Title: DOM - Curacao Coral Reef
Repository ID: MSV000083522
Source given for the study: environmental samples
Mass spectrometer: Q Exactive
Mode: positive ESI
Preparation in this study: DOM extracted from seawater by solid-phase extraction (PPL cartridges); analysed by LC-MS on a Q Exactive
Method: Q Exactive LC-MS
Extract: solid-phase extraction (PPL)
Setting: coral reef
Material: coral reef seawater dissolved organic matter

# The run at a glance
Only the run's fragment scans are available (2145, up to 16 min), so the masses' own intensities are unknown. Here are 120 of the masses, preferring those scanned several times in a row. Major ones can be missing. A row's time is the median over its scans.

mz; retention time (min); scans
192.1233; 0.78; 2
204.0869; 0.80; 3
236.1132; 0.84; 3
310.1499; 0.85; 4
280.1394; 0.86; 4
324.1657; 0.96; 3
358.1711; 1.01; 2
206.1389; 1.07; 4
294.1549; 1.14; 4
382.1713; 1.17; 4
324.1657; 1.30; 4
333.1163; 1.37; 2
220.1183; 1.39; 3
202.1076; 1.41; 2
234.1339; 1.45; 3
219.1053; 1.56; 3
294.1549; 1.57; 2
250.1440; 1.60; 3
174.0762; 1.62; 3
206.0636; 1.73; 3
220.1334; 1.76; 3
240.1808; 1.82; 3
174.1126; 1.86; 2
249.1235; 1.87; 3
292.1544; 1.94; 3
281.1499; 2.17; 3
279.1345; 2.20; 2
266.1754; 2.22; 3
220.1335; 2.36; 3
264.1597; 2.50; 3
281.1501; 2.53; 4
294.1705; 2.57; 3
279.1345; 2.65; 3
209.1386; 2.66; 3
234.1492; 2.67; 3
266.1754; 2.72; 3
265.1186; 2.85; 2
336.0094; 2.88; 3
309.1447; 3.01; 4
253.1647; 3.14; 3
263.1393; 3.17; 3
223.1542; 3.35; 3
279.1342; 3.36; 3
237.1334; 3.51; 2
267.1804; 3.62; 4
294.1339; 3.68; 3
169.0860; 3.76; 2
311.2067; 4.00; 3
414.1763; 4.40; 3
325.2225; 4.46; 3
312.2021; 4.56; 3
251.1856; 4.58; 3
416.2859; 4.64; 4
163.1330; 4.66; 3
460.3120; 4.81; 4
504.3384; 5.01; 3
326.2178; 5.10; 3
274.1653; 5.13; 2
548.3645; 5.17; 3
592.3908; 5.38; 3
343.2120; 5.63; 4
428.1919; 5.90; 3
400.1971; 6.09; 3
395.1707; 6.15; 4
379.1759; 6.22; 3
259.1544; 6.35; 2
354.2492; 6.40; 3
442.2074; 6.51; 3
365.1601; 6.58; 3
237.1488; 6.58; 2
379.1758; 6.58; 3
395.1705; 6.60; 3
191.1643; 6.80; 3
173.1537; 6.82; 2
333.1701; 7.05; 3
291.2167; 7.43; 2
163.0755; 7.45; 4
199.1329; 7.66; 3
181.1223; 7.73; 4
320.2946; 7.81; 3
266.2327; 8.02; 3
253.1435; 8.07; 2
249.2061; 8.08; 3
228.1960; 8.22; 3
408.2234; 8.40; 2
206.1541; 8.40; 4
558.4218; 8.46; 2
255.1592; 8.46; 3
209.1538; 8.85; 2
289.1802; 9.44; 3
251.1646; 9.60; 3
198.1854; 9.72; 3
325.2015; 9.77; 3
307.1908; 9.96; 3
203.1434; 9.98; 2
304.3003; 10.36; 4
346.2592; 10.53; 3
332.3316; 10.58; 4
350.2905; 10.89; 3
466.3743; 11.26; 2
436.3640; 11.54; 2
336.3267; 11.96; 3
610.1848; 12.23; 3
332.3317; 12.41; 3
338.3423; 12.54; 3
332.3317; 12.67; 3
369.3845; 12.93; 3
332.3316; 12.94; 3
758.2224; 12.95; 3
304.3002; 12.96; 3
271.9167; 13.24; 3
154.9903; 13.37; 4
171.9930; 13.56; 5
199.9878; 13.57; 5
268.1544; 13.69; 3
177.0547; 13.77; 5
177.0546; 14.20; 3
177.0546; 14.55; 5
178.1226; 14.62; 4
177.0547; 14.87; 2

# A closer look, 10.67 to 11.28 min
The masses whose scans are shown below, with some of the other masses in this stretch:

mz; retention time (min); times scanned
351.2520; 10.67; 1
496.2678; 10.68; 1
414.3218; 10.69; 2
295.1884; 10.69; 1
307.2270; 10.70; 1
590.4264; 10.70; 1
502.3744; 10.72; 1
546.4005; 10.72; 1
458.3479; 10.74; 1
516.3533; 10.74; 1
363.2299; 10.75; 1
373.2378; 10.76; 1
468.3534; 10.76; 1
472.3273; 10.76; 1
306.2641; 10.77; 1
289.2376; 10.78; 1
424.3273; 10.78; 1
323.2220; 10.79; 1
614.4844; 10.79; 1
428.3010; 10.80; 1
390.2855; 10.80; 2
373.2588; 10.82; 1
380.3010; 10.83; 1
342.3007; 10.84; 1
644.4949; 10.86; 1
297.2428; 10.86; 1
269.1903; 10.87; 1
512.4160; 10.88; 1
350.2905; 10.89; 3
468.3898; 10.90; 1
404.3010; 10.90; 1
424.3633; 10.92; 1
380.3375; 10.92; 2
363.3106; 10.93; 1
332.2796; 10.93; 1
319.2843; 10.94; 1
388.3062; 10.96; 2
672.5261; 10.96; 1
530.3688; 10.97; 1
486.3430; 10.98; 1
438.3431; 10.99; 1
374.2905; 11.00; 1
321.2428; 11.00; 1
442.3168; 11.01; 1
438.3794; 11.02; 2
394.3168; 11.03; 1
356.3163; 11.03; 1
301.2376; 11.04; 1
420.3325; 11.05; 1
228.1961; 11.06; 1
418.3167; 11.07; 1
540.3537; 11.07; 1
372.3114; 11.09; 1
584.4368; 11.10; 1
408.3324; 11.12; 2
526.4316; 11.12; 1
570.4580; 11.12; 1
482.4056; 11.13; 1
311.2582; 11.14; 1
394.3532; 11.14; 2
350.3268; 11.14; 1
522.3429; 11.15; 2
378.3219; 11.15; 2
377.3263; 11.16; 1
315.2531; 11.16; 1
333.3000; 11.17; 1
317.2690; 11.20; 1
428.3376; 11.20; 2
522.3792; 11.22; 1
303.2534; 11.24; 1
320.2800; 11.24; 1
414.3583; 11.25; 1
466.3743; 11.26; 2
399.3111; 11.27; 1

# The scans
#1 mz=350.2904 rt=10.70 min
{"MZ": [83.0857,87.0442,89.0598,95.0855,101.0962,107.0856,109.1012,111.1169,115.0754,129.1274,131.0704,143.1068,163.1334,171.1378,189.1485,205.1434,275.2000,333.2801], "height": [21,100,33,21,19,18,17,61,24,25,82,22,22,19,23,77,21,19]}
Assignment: Likely formula C18H36O5 ([M+NH4]+, ion C18H40NO5+). (p = 0.95).
Assigned peaks: 205.1434 = C10H21O4+; 189.1485 = C10H21O3+; 171.1378 = C10H19O2+; 163.1334 = C8H19O3+; 143.1068 = C8H15O2+; 131.0704 = C6H11O3+; 129.1274 = C8H17O+; 115.0754 = C6H11O2+; 111.1169 = C8H15+; 109.1012 = C8H13+; 107.0856 = C8H11+; 101.0962 = C6H13O+; 95.0855 = C7H11+; 87.0442 = C4H7O2+; 83.0857 = C6H11+

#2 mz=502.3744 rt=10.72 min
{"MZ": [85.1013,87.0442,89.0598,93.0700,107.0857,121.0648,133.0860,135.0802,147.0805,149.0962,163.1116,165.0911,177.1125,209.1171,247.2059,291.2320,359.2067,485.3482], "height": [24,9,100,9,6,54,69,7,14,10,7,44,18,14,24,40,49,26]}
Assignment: Likely formula C27H48O7 ([M+NH4]+, ion C27H52NO7+). (p = 0.99). Class: Benzene and substituted derivatives.
Assigned peaks: 485.3482 = C27H49O7+ (loss of NH3); 359.2067 = C18H31O7+; 247.2059 = C17H27O+; 209.1171 = C12H17O3+; 165.0911 = C10H13O2+; 163.1116 = C11H15O+; 149.0962 = C10H13O+; 147.0805 = C10H11O+; 135.0802 = C9H11O+; 121.0648 = C8H9O+; 107.0857 = C8H11+; 93.0700 = C7H9+; 87.0442 = C4H7O2+; 85.1013 = C6H13+
Structure candidates for C27H48O7 [M+NH4]+, most likely first: CCCCCCC(C)(C)c1ccc(OCCOCCOCCOCCOCCOCCO)cc1 (21%); CCCCCCCCCc1ccc(OCCOCCOCCOCCOCCOCCO)cc1 (14%); none of these (65%)

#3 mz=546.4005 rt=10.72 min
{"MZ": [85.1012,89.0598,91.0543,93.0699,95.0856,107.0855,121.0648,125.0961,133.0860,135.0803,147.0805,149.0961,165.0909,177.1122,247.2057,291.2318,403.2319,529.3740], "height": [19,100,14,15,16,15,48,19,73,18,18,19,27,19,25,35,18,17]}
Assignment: [M+NH4]+ of C29H52O8; a weak lead is CCCCCCCCCc1ccc(OCCOCCOCCOCCOCCOCCOCCO)cc1 or something close to it. (p = 0.52).
Assigned peaks: 529.3740 = C29H53O8+ (loss of NH3); 403.2319 = C20H35O8+; 291.2318 = C19H31O2+; 247.2057 = C17H27O+; 165.0909 = C10H13O2+; 149.0961 = C10H13O+; 147.0805 = C10H11O+; 135.0803 = C9H11O+; 125.0961 = C8H13O+; 121.0648 = C8H9O+; 107.0855 = C8H11+; 95.0856 = C7H11+; 93.0699 = C7H9+; 91.0543 = C7H7+; 85.1012 = C6H13+
Structure candidates for C29H52O8 [M+NH4]+, most likely first: CCCCCCCCCc1ccc(OCCOCCOCCOCCOCCOCCOCCO)cc1 (23%); CCCCCCC(C)(C)c1ccc(OCCOCCOCCOCCOCCOCCOCCO)cc1 (11%); CCCCCCCCCc1ccccc1OCCOCCOCCOCCOCCOCCOCCO (5%); CCC(C)CCC(CC)c1ccc(OCCOCCOCCOCCOCCOCCOCCO)cc1 (4%); none of these (57%)

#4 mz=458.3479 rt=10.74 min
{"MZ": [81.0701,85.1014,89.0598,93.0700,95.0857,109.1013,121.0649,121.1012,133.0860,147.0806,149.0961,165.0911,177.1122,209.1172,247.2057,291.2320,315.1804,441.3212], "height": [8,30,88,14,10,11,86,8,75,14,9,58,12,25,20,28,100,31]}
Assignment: Likely formula C25H44O6 ([M+NH4]+, ion C25H48NO6+). (p = 0.99).
Assigned peaks: 441.3212 = C25H45O6+ (loss of NH3); 315.1804 = C16H27O6+; 247.2057 = C17H27O+; 209.1172 = C12H17O3+; 165.0911 = C10H13O2+; 149.0961 = C10H13O+; 147.0806 = C10H11O+; 121.1012 = C9H13+; 121.0649 = C8H9O+; 109.1013 = C8H13+; 95.0857 = C7H11+; 93.0700 = C7H9+; 85.1014 = C6H13+; 81.0701 = C6H9+
Structure candidates for C25H44O6 [M+NH4]+, most likely first: CCCCCCC(C)(C)c1ccc(OCCOCCOCCOCCOCCO)cc1 (28%); CCCCCCCCCc1ccc(OCCOCCOCCOCCOCCO)cc1 (14%); none of these (58%)

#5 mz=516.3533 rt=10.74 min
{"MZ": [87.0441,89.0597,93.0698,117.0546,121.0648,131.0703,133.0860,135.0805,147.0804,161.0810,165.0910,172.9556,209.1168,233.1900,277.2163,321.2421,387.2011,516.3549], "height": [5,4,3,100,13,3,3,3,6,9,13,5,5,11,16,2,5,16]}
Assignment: Likely formula C27H46O8 ([M+NH4]+, ion C27H50NO8+). (p = 0.99).
Assigned peaks: 516.3549 = precursor; 387.2011 = C19H31O8+; 277.2163 = C18H29O2+; 233.1900 = C16H25O+; 209.1168 = C12H17O3+; 165.0910 = C10H13O2+; 161.0810 = C7H13O4+; 147.0804 = C10H11O+; 121.0648 = C8H9O+; 117.0546 = C5H9O3+; 87.0441 = C4H7O2+
Structure candidates for C27H46O8 [M+NH4]+, most likely first: COC(=O)COCCOCCOCCOCCOCCOc1ccc(C(C)(C)CC(C)(C)C)cc1 (in silico) (23%); none of these (77%)

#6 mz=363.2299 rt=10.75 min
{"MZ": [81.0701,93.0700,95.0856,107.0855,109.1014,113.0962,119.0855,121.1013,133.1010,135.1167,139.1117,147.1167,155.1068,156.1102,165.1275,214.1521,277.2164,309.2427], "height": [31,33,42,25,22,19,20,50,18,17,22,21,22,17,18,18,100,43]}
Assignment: By mass alone: 165.1275 C11H17O+, 155.1068 C9H15O2+, 147.1167 C11H15+, 139.1117 C9H15O+, 135.1167 C10H15+, 133.1010 C10H13+, 121.1013 C9H13+, 119.0855 C9H11+, 113.0962 C7H13O+, 109.1014 C8H13+, 107.0855 C8H11+, 95.0856 C7H11+, 93.0700 C7H9+, 81.0701 C6H9+.

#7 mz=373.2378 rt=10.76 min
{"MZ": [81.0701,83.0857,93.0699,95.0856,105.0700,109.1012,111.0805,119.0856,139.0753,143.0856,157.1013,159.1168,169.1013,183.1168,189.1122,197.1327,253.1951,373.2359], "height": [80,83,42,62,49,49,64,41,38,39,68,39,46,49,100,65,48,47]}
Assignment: Composition C23H33O4+; not identified further. (p = 1.00).
Assigned peaks: 373.2359 = precursor; 253.1951 = C19H25+; 197.1327 = C15H17+; 189.1122 = C9H17O4+; 183.1168 = C14H15+; 169.1013 = C13H13+; 159.1168 = C12H15+; 157.1013 = C12H13+; 143.0856 = C11H11+; 139.0753 = C8H11O2+; 119.0856 = C9H11+; 111.0805 = C7H11O+; 109.1012 = C8H13+; 105.0700 = C8H9+; 95.0856 = C7H11+; 93.0699 = C7H9+; 83.0857 = C6H11+; 81.0701 = C6H9+

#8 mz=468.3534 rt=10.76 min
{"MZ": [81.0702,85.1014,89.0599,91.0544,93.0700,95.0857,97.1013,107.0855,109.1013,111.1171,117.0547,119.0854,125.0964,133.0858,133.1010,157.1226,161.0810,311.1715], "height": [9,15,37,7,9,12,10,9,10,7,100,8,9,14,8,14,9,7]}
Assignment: Best ion formula, uncertain: C23H50NO8+. This spectrum alone may not be enough to confirm it. (p = 0.53).
Assigned peaks: 161.0810 = C7H13O4+; 157.1226 = C9H17O2+; 133.1010 = C10H13+; 133.0858 = C6H13O3+; 125.0964 = C8H13O+; 119.0854 = C9H11+; 117.0547 = C5H9O3+; 111.1171 = C8H15+; 109.1013 = C8H13+; 107.0855 = C8H11+; 97.1013 = C7H13+; 95.0857 = C7H11+; 93.0700 = C7H9+; 91.0544 = C7H7+; 89.0599 = C4H9O2+; 85.1014 = C6H13+; 81.0702 = C6H9+

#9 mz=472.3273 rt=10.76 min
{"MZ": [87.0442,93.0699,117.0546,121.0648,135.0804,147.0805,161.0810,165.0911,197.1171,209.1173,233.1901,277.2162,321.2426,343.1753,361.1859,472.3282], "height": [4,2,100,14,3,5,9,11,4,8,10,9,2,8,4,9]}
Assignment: Likely formula C25H42O7 ([M+NH4]+, ion C25H46NO7+). (p = 0.99). Class: Benzene and substituted derivatives.
Assigned peaks: 472.3282 = precursor; 343.1753 = C17H27O7+; 277.2162 = C18H29O2+; 233.1901 = C16H25O+; 209.1173 = C12H17O3+; 165.0911 = C10H13O2+; 161.0810 = C7H13O4+; 147.0805 = C10H11O+; 121.0648 = C8H9O+; 117.0546 = C5H9O3+
Structure candidates for C25H42O7 [M+NH4]+, most likely first: COC(=O)COCCOCCOCCOCCOc1ccc(C(C)(C)CC(C)(C)C)cc1 (in silico) (21%); CCCCCCCCc1ccc(OCCOCCOCCOCCOCC(=O)OC)cc1 (4%); none of these (75%)

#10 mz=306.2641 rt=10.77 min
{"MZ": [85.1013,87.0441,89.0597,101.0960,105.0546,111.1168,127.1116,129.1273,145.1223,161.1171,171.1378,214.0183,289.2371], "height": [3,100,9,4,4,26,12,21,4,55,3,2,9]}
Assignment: Likely formula C16H32O4 ([M+NH4]+, ion C16H36NO4+). (p = 0.88).
Assigned peaks: 289.2371 = C16H33O4+ (loss of NH3); 161.1171 = C8H17O3+; 129.1273 = C8H17O+; 127.1116 = C8H15O+; 111.1168 = C8H15+; 101.0960 = C6H13O+; 87.0441 = C4H7O2+

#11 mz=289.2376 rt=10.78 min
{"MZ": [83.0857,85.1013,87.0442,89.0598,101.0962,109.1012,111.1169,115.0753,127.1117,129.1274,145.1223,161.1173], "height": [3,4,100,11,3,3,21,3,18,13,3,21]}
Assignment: Appears at about the same time as scan 10, and the two masses fit one molecule, C16H32O4, as [M+NH4]+ there and [M+H]+ here. So this ion is probably C16H33O4+.
Assigned peaks: 161.1173 = C8H17O3+; 129.1274 = C8H17O+; 127.1117 = C8H15O+; 111.1169 = C8H15+; 87.0442 = C4H7O2+

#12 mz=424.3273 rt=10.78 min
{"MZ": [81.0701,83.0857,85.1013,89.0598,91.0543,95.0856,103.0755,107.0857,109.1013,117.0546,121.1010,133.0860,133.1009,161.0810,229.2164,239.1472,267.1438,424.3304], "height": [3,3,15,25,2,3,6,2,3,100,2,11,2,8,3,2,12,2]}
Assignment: Likely CCCCCCCCCCOCCOCCOCCOCCOCC(=O)OC or a close isomer (C21H42O7, [M+NH4]+). (p = 0.72). Class: Carboxylic acids and derivatives.
Assigned peaks: 424.3304 = precursor; 267.1438 = C11H23O7+; 161.0810 = C7H13O4+; 133.0860 = C6H13O3+; 117.0546 = C5H9O3+; 103.0755 = C5H11O2+; 89.0598 = C4H9O2+; 85.1013 = C6H13+

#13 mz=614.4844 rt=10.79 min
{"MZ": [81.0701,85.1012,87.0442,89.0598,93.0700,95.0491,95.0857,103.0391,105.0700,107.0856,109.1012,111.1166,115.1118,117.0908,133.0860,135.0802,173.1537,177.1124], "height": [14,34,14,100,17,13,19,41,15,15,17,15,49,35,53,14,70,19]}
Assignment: Likely formula C31H64O10 ([M+NH4]+, ion C31H68NO10+). This scan alone may not settle the call. (p = 0.91).
Assigned peaks: 177.1124 = C8H17O4+; 173.1537 = C10H21O2+; 135.0802 = C9H11O+; 133.0860 = C6H13O3+; 117.0908 = C6H13O2+; 115.1118 = C7H15O+; 111.1166 = C8H15+; 109.1012 = C8H13+; 107.0856 = C8H11+; 105.0700 = C8H9+; 103.0391 = C4H7O3+; 95.0857 = C7H11+; 95.0491 = C6H7O+; 93.0700 = C7H9+; 89.0598 = C4H9O2+; 87.0442 = C4H7O2+; 85.1012 = C6H13+; 81.0701 = C6H9+
Structure candidates for C31H64O10 [M+NH4]+, most likely first: CCCCCCCCCCOCCOCCOCCOCCOCCOCCOCCOCCOCCOC(C)C (16%); none of these (84%)

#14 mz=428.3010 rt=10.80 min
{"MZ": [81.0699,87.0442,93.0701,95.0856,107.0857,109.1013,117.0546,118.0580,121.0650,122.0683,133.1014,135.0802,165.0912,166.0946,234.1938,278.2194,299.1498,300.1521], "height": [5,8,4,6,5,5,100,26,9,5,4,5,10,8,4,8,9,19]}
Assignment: Best ion formula, uncertain: C23H42NO6+.
Assigned peaks: 299.1498 = C15H23O6+; 165.0912 = C10H13O2+; 135.0802 = C9H11O+; 121.0650 = C8H9O+; 117.0546 = C5H9O3+; 109.1013 = C8H13+; 107.0857 = C8H11+; 95.0856 = C7H11+; 93.0701 = C7H9+; 87.0442 = C4H7O2+; 81.0699 = C6H9+

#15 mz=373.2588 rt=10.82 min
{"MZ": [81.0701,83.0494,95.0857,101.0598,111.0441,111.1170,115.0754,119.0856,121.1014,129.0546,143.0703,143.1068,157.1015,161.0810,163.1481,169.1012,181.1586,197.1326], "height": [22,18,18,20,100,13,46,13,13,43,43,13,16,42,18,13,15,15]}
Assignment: Likely formula C20H36O6 ([M+H]+, ion C20H37O6+). (p = 0.96). Class: Fatty Acyls.
Assigned peaks: 197.1326 = C15H17+; 181.1586 = C12H21O+; 169.1012 = C13H13+; 163.1481 = C12H19+; 161.0810 = C7H13O4+; 157.1015 = C12H13+; 143.1068 = C8H15O2+; 143.0703 = C7H11O3+; 129.0546 = C6H9O3+; 121.1014 = C9H13+; 119.0856 = C9H11+; 115.0754 = C6H11O2+; 111.1170 = C8H15+; 111.0441 = C6H7O2+; 101.0598 = C5H9O2+; 95.0857 = C7H11+; 83.0494 = C5H7O+; 81.0701 = C6H9+

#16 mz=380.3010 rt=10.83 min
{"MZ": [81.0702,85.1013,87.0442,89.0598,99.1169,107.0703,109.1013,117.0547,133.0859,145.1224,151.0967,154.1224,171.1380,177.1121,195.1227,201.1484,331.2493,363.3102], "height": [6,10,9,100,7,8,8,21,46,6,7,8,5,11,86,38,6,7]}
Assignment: Likely formula C19H38O6 ([M+NH4]+, ion C19H42NO6+). (p = 0.85).
Assigned peaks: 201.1484 = C11H21O3+; 195.1227 = C8H19O5+; 177.1121 = C8H17O4+; 171.1380 = C10H19O2+; 154.1224 = C9H16NO+; 151.0967 = C6H15O4+; 145.1224 = C8H17O2+; 133.0859 = C6H13O3+; 117.0547 = C5H9O3+; 109.1013 = C8H13+; 107.0703 = C4H11O3+; 99.1169 = C7H15+; 89.0598 = C4H9O2+; 87.0442 = C4H7O2+; 85.1013 = C6H13+; 81.0702 = C6H9+

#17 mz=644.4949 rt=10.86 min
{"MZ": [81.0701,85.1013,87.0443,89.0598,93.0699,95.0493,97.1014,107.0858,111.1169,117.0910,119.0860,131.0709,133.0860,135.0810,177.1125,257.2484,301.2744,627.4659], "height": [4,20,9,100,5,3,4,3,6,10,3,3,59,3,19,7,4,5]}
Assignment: [M+NH4]+ of C32H66O11; a weak lead is CCCCCCCCCCCCOCCOCCOCCOCCOCCOCCOCCOCCOCCOCCO or something close to it. (p = 0.65).
Assigned peaks: 301.2744 = C18H37O3+; 257.2484 = C16H33O2+; 177.1125 = C8H17O4+; 133.0860 = C6H13O3+; 117.0910 = C6H13O2+; 111.1169 = C8H15+; 97.1014 = C7H13+; 93.0699 = C7H9+; 89.0598 = C4H9O2+; 87.0443 = C4H7O2+; 85.1013 = C6H13+

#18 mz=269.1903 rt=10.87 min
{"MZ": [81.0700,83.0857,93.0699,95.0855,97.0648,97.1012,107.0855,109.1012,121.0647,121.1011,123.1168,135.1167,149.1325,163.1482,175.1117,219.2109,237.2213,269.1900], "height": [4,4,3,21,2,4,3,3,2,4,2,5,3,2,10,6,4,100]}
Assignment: Composition C19H25O+; not identified further. (p = 1.00).
Assigned peaks: 269.1900 = precursor; 175.1117 = C12H15O+ (loss of C7H10); 163.1482 = C12H19+; 149.1325 = C11H17+; 135.1167 = C10H15+; 123.1168 = C9H15+; 121.1011 = C9H13+; 121.0647 = C8H9O+; 109.1012 = C8H13+; 107.0855 = C8H11+; 97.1012 = C7H13+; 97.0648 = C6H9O+; 95.0855 = C7H11+; 93.0699 = C7H9+; 83.0857 = C6H11+; 81.0700 = C6H9+

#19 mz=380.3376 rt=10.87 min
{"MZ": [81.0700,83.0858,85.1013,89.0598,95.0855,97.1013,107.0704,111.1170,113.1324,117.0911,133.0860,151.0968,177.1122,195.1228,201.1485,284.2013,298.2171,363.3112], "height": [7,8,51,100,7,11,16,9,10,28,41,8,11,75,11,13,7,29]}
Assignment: Likely 3,6,9,12-Tetraoxatetracosan-1-ol, CCCCCCCCCCCCOCCOCCOCCOCCO or a close isomer (C20H42O5, [M+NH4]+). (p = 0.79). Class: Organooxygen compounds.
Assigned peaks: 363.3112 = C20H43O5+ (loss of NH3); 201.1485 = C11H21O3+; 195.1228 = C8H19O5+; 151.0968 = C6H15O4+; 117.0911 = C6H13O2+; 113.1324 = C8H17+; 111.1170 = C8H15+; 107.0704 = C4H11O3+; 97.1013 = C7H13+; 95.0855 = C7H11+; 85.1013 = C6H13+; 83.0858 = C6H11+; 81.0700 = C6H9+

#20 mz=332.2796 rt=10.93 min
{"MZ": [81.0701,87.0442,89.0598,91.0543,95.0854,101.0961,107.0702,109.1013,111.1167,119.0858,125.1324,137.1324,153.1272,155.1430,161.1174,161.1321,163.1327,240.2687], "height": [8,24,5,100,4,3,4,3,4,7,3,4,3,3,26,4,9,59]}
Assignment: Best ion formula, uncertain: C18H38NO4+. (p = 0.85).
Assigned peaks: 240.2687 = C16H34N+ (loss of C2H4O4); 163.1327 = C8H19O3+; 161.1174 = C8H17O3+; 137.1324 = C10H17+; 119.0858 = C9H11+; 107.0702 = C4H11O3+; 95.0854 = C7H11+; 91.0543 = C7H7+; 87.0442 = C4H7O2+; 81.0701 = C6H9+

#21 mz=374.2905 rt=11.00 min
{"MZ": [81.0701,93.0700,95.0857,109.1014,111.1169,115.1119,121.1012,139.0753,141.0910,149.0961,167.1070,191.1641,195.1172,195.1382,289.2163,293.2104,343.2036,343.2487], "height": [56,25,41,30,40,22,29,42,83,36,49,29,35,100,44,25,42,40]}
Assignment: Composition C20H40NO5+; not identified further. (p = 0.99).
Assigned peaks: 343.2487 = C19H35O5+ (loss of CH5N); 293.2104 = C18H29O3+; 289.2163 = C19H29O2+; 195.1382 = C12H19O2+; 195.1172 = C15H15+; 191.1641 = C10H23O3+; 167.1070 = C10H15O2+; 149.0961 = C10H13O+; 141.0910 = C8H13O2+; 139.0753 = C8H11O2+; 121.1012 = C9H13+; 115.1119 = C7H15O+; 111.1169 = C8H15+; 109.1014 = C8H13+; 95.0857 = C7H11+; 93.0700 = C7H9+; 81.0701 = C6H9+

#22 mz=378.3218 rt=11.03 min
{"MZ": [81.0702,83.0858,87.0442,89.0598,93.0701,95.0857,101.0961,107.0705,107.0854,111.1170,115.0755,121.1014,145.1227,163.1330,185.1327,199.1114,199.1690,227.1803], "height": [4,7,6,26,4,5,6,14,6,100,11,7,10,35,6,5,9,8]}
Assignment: Likely formula C20H40O5 ([M+NH4]+, ion C20H44NO5+). (p = 0.91).
Assigned peaks: 199.1690 = C12H23O2+; 185.1327 = C14H17+; 163.1330 = C8H19O3+; 145.1227 = C8H17O2+; 121.1014 = C9H13+; 115.0755 = C6H11O2+; 111.1170 = C8H15+; 107.0854 = C8H11+; 107.0705 = C4H11O3+; 101.0961 = C6H13O+; 95.0857 = C7H11+; 93.0701 = C7H9+; 87.0442 = C4H7O2+; 83.0858 = C6H11+; 81.0702 = C6H9+

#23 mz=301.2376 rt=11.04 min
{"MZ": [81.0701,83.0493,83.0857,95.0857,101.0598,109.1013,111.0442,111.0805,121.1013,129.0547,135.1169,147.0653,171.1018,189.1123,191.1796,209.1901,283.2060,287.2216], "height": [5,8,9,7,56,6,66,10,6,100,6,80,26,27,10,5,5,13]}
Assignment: Likely formula C17H32O4 ([M+H]+, ion C17H33O4+). (p = 0.94).
Assigned peaks: 287.2216 = C16H31O4+ (loss of CH2); 209.1901 = C14H25O+ (loss of C3H8O3); 191.1796 = C14H23+; 189.1123 = C9H17O4+; 171.1018 = C9H15O3+; 147.0653 = C6H11O4+; 135.1169 = C10H15+; 129.0547 = C6H9O3+; 121.1013 = C9H13+; 111.0805 = C7H11O+; 111.0442 = C6H7O2+; 109.1013 = C8H13+; 101.0598 = C5H9O2+; 95.0857 = C7H11+; 83.0857 = C6H11+; 83.0493 = C5H7O+; 81.0701 = C6H9+
Structure candidates for C17H32O4 [M+H]+, most likely first: 6-O-octan-2-yl 1-O-propyl hexanedioate, CCCCCCC(C)OC(=O)CCCCC(=O)OCCC (9%); 6-O-(2-ethylhexyl) 1-O-propyl hexanedioate, CCCCC(CC)COC(=O)CCCCC(=O)OCCC (8%); 6-O-octyl 1-O-propyl hexanedioate, CCCCCCCCOC(=O)CCCCC(=O)OCCC (5%); none of these (78%)

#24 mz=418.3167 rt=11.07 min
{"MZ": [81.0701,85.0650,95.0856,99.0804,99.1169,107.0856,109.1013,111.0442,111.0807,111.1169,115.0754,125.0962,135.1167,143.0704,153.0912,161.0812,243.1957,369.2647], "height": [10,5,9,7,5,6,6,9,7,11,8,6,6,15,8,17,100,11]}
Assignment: Composition C22H44NO6+; not identified further. (p = 0.97).
Assigned peaks: 369.2647 = C21H37O5+; 243.1957 = C14H27O3+; 161.0812 = C7H13O4+; 153.0912 = C9H13O2+; 143.0704 = C7H11O3+; 135.1167 = C10H15+; 125.0962 = C8H13O+; 115.0754 = C6H11O2+; 111.1169 = C8H15+; 111.0807 = C7H11O+; 111.0442 = C6H7O2+; 109.1013 = C8H13+; 107.0856 = C8H11+; 99.1169 = C7H15+; 99.0804 = C6H11O+; 95.0856 = C7H11+; 85.0650 = C5H9O+; 81.0701 = C6H9+

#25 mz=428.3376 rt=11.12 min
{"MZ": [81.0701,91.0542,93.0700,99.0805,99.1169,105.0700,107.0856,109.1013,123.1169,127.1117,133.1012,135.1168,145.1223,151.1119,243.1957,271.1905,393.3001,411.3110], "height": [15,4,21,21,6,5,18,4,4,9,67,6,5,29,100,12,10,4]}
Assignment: Likely formula C24H42O5 ([M+NH4]+, ion C24H46NO5+). (p = 0.99).
Assigned peaks: 393.3001 = C24H41O4+ (loss of H2O + NH3); 271.1905 = C15H27O4+; 243.1957 = C14H27O3+; 151.1119 = C10H15O+; 145.1223 = C8H17O2+; 135.1168 = C10H15+; 133.1012 = C10H13+; 127.1117 = C8H15O+; 123.1169 = C9H15+; 107.0856 = C8H11+; 105.0700 = C8H9+; 99.1169 = C7H15+; 99.0805 = C6H11O+; 93.0700 = C7H9+; 81.0701 = C6H9+

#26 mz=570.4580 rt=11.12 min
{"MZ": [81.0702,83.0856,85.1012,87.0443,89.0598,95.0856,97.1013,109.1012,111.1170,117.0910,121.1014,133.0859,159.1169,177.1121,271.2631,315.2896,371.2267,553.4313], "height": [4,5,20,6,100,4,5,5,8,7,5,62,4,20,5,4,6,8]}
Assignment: Likely formula C29H60O9 ([M+NH4]+, ion C29H64NO9+). (p = 0.96). Class: Organooxygen compounds.
Assigned peaks: 553.4313 = C29H61O9+ (loss of NH3); 371.2267 = C16H35O9+; 271.2631 = C17H35O2+; 177.1121 = C8H17O4+; 159.1169 = C12H15+; 133.0859 = C6H13O3+; 121.1014 = C9H13+; 117.0910 = C6H13O2+; 111.1170 = C8H15+; 109.1012 = C8H13+; 97.1013 = C7H13+; 95.0856 = C7H11+; 89.0598 = C4H9O2+; 87.0443 = C4H7O2+; 85.1012 = C6H13+; 83.0856 = C6H11+; 81.0702 = C6H9+

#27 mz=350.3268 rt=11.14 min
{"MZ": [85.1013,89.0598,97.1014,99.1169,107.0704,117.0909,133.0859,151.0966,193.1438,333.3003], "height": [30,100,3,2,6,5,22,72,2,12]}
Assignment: [M+NH4]+ of C19H40O4; a weak lead is 2-[2-(2-tridecoxyethoxy)ethoxy]ethanol, CCCCCCCCCCCCCOCCOCCOCCO or something close to it. (p = 0.55).
Assigned peaks: 333.3003 = C19H41O4+ (loss of NH3); 151.0966 = C6H15O4+; 117.0909 = C6H13O2+; 107.0704 = C4H11O3+; 85.1013 = C6H13+

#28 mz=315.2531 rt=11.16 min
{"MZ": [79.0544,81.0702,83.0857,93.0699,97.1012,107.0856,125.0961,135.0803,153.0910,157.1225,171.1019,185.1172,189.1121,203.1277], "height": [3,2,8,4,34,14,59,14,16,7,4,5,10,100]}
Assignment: Likely formula C18H34O4 ([M+H]+, ion C18H35O4+). (p = 0.99).
Assigned peaks: 203.1277 = C10H19O4+; 189.1121 = C9H17O4+; 185.1172 = C10H17O3+; 171.1019 = C9H15O3+; 157.1225 = C9H17O2+; 153.0910 = C9H13O2+; 135.0803 = C9H11O+; 125.0961 = C8H13O+; 107.0856 = C8H11+; 97.1012 = C7H13+; 83.0857 = C6H11+

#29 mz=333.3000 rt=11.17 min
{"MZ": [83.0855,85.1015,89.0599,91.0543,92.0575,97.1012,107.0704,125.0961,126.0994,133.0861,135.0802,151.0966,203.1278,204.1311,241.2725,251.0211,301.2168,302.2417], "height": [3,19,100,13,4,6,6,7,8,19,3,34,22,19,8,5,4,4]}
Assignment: Appears at about the same time as scan 27, and together they fit one molecule, C19H40O4, as [M+NH4]+ there and [M+H]+ here. The ion is then C19H41O4+.
Assigned peaks: 151.0966 = C6H15O4+; 125.0961 = C8H13O+; 107.0704 = C4H11O3+; 97.1012 = C7H13+; 91.0543 = C7H7+; 85.1015 = C6H13+
Structure candidates for C19H40O4 [M+H]+, most likely first: 2-[2-(2-tridecoxyethoxy)ethoxy]ethanol, CCCCCCCCCCCCCOCCOCCOCCO (51%); none of these (49%)

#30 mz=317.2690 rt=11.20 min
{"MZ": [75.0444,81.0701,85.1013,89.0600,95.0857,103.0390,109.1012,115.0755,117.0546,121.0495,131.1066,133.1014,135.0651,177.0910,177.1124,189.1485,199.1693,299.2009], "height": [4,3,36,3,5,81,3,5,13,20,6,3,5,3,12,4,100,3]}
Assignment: Likely formula C18H36O4 ([M+H]+, ion C18H37O4+). (p = 0.96).
Assigned peaks: 199.1693 = C12H23O2+; 135.0651 = C5H11O4+; 131.1066 = C7H15O2+; 121.0495 = C4H9O4+; 117.0546 = C5H9O3+; 115.0755 = C6H11O2+; 103.0390 = C4H7O3+; 95.0857 = C7H11+; 85.1013 = C6H13+; 75.0444 = C3H7O2+

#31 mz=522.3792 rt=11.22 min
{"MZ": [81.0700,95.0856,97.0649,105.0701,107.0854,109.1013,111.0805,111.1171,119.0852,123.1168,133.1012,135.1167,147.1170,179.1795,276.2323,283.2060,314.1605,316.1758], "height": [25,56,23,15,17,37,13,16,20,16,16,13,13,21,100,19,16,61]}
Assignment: Composition C30H52NO6+; not identified further. (p = 0.97).
Assigned peaks: 316.1758 = C15H26NO6+; 314.1605 = C15H24NO6+; 283.2060 = C20H27O+; 276.2323 = C18H30NO+; 179.1795 = C13H23+; 147.1170 = C11H15+; 135.1167 = C10H15+; 133.1012 = C10H13+; 123.1168 = C9H15+; 119.0852 = C9H11+; 111.1171 = C8H15+; 111.0805 = C7H11O+; 109.1013 = C8H13+; 107.0854 = C8H11+; 105.0701 = C8H9+; 97.0649 = C6H9O+; 95.0856 = C7H11+; 81.0700 = C6H9+

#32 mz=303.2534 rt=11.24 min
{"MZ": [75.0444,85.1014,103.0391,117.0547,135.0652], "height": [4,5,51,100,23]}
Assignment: Likely formula C17H34O4 ([M+H]+, ion C17H35O4+). (p = 0.98).
Assigned peaks: 135.0652 = C5H11O4+; 117.0547 = C5H9O3+; 103.0391 = C4H7O3+; 85.1014 = C6H13+

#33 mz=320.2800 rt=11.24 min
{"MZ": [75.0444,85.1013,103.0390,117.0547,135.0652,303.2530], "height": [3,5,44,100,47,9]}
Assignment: Appears at about the same time as scan 32, and together they fit one molecule, C17H34O4, as [M+H]+ there and [M+NH4]+ here. [M+NH4]+ of C17H34O4; a weak lead is methyl 2-(2-dodecoxyethoxy)acetate, CCCCCCCCCCCCOCCOCC(=O)OC or something close to it. (p = 0.50).
Assigned peaks: 303.2530 = C17H35O4+ (loss of NH3); 135.0652 = C5H11O4+; 117.0547 = C5H9O3+; 103.0390 = C4H7O3+; 85.1013 = C6H13+
Structure candidates for C17H34O4 [M+NH4]+, most likely first: methyl 2-(2-dodecoxyethoxy)acetate, CCCCCCCCCCCCOCCOCC(=O)OC (42%); none of these (58%)

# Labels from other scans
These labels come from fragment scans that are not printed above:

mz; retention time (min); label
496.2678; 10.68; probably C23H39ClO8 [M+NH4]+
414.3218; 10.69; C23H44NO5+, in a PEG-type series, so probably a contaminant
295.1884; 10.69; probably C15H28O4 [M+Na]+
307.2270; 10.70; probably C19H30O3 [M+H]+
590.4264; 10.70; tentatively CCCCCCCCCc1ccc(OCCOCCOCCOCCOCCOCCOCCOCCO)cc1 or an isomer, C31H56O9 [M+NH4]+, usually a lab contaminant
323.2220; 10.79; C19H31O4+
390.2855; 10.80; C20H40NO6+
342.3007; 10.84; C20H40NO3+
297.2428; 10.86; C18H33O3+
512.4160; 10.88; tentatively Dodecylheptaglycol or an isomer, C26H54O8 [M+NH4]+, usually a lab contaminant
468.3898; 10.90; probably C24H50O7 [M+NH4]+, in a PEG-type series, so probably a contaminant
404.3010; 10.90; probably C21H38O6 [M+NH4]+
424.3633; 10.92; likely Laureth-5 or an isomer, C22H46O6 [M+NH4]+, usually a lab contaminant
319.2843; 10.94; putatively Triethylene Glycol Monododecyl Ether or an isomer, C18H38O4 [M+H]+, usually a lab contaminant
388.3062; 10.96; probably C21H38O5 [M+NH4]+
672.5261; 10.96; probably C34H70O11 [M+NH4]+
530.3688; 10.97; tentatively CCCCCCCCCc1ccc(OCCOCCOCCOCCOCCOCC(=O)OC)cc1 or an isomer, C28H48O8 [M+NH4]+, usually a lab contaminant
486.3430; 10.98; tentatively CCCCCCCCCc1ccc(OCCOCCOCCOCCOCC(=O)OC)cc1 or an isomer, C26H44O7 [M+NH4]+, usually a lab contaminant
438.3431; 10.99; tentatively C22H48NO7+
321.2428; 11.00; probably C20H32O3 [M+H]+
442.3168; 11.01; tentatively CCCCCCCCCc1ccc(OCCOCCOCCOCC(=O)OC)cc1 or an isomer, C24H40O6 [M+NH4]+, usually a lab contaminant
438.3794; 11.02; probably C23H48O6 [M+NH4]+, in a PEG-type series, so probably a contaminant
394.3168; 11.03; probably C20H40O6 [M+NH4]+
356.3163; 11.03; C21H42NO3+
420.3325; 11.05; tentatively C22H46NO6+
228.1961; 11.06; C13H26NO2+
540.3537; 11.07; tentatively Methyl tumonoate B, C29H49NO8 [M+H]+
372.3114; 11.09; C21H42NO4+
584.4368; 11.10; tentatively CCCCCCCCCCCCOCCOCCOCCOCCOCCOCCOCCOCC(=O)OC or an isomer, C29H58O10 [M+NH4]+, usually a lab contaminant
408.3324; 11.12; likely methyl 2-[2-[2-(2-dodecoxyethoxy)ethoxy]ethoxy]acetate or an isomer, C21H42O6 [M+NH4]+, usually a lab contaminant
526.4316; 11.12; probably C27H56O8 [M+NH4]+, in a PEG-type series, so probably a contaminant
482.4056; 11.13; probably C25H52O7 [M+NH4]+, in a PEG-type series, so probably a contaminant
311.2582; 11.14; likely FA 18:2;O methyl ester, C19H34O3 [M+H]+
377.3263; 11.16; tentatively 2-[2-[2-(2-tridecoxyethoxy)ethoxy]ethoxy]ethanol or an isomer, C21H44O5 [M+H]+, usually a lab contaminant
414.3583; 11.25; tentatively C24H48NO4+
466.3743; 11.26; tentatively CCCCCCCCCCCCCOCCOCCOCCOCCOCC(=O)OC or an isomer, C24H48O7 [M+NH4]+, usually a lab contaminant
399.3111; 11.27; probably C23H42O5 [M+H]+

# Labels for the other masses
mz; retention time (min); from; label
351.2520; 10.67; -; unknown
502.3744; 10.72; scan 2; probably C27H48O7 [M+NH4]+, in a PEG-type series, so probably a contaminant
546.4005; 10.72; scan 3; tentatively CCCCCCCCCc1ccc(OCCOCCOCCOCCOCCOCCOCCO)cc1 or an isomer, C29H52O8 [M+NH4]+, usually a lab contaminant
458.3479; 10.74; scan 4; probably C25H44O6 [M+NH4]+, in a PEG-type series, so probably a contaminant
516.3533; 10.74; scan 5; probably C27H46O8 [M+NH4]+, in a PEG-type series, so probably a contaminant
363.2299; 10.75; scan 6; unknown
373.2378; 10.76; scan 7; C23H33O4+
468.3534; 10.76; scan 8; tentatively C23H50NO8+
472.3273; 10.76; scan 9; probably C25H42O7 [M+NH4]+, in a PEG-type series, so probably a contaminant
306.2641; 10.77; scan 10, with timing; probably [M+NH4]+ of the molecule that gives 289.2376 (C16H32O4)
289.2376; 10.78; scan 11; probably C16H32O4 [M+H]+
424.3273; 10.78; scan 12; likely CCCCCCCCCCOCCOCCOCCOCCOCC(=O)OC or an isomer, C21H42O7 [M+NH4]+, usually a lab contaminant
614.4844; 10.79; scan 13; probably C31H64O10 [M+NH4]+, in a PEG-type series, so probably a contaminant
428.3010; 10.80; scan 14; tentatively C23H42NO6+, in a PEG-type series, so probably a contaminant
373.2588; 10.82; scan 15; probably C20H36O6 [M+H]+
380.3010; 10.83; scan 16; probably C19H38O6 [M+NH4]+
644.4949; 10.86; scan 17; tentatively CCCCCCCCCCCCOCCOCCOCCOCCOCCOCCOCCOCCOCCOCCO or an isomer, C32H66O11 [M+NH4]+, usually a lab contaminant
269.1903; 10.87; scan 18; C19H25O+
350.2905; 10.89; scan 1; probably C18H36O5 [M+NH4]+
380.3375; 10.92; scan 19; likely 3,6,9,12-Tetraoxatetracosan-1-ol or an isomer, C20H42O5 [M+NH4]+, usually a lab contaminant
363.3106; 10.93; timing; probably [M+H]+ of the molecule that gives 380.3375 (likely 3,6,9,12-Tetraoxatetracosan-1-ol or an isomer), usually a lab contaminant
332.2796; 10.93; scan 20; tentatively C18H38NO4+
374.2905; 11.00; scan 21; C20H40NO5+
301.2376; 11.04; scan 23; probably C17H32O4 [M+H]+
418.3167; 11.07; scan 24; C22H44NO6+
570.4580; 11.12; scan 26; probably C29H60O9 [M+NH4]+, in a PEG-type series, so probably a contaminant
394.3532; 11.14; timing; probably [M+NH4]+ of the molecule that gives 377.3263 (C21H44O5), usually a lab contaminant
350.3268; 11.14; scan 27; tentatively 2-[2-(2-tridecoxyethoxy)ethoxy]ethanol or an isomer, C19H40O4 [M+NH4]+, usually a lab contaminant
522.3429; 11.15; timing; probably [M+H-H2O]+ of the molecule that gives 540.3537 (tentatively Methyl tumonoate B)
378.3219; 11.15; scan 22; probably C20H40O5 [M+NH4]+, in a PEG-type series, so probably a contaminant
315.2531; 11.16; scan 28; probably C18H34O4 [M+H]+
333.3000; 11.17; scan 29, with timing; probably [M+H]+ of the molecule that gives 350.3268 (tentatively 2-[2-(2-tridecoxyethoxy)ethoxy]ethanol or an isomer), usually a lab contaminant
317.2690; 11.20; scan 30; probably C18H36O4 [M+H]+
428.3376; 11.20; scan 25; probably C24H42O5 [M+NH4]+
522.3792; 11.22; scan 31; C30H52NO6+
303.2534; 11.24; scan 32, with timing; probably [M+H]+ of the molecule that gives 320.2800 (tentatively methyl 2-(2-dodecoxyethoxy)acetate or an isomer), usually a lab contaminant
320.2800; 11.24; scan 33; tentatively methyl 2-(2-dodecoxyethoxy)acetate or an isomer, C17H34O4 [M+NH4]+, usually a lab contaminant

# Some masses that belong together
- At 10.78 min, 2 masses probably come from one molecule, C16H32O4: 289.2376 [M+H]+ and 306.2641 [M+NH4]+.
- At 10.92 min, 2 masses probably come from one molecule, likely 3,6,9,12-Tetraoxatetracosan-1-ol or an isomer (C20H42O5), usually a lab contaminant: 380.3375 [M+NH4]+ and 363.3106 [M+H]+.
- At 11.07 min, 2 masses probably come from one molecule, tentatively Methyl tumonoate B (C29H49NO8): 540.3537 [M+H]+ and 522.3429 [M+H-H2O]+.
- At 11.14 min, 2 masses probably come from one molecule, tentatively 2-[2-(2-tridecoxyethoxy)ethoxy]ethanol or an isomer (C19H40O4), usually a lab contaminant: 350.3268 [M+NH4]+ and 333.3000 [M+H]+.
- At 11.16 min, 2 masses probably come from one molecule, tentatively 2-[2-[2-(2-tridecoxyethoxy)ethoxy]ethoxy]ethanol or an isomer (C21H44O5), usually a lab contaminant: 377.3263 [M+H]+ and 394.3532 [M+NH4]+.
- At 11.24 min, 2 masses probably come from one molecule, tentatively methyl 2-(2-dodecoxyethoxy)acetate or an isomer (C17H34O4), usually a lab contaminant: 320.2800 [M+NH4]+ and 303.2534 [M+H]+.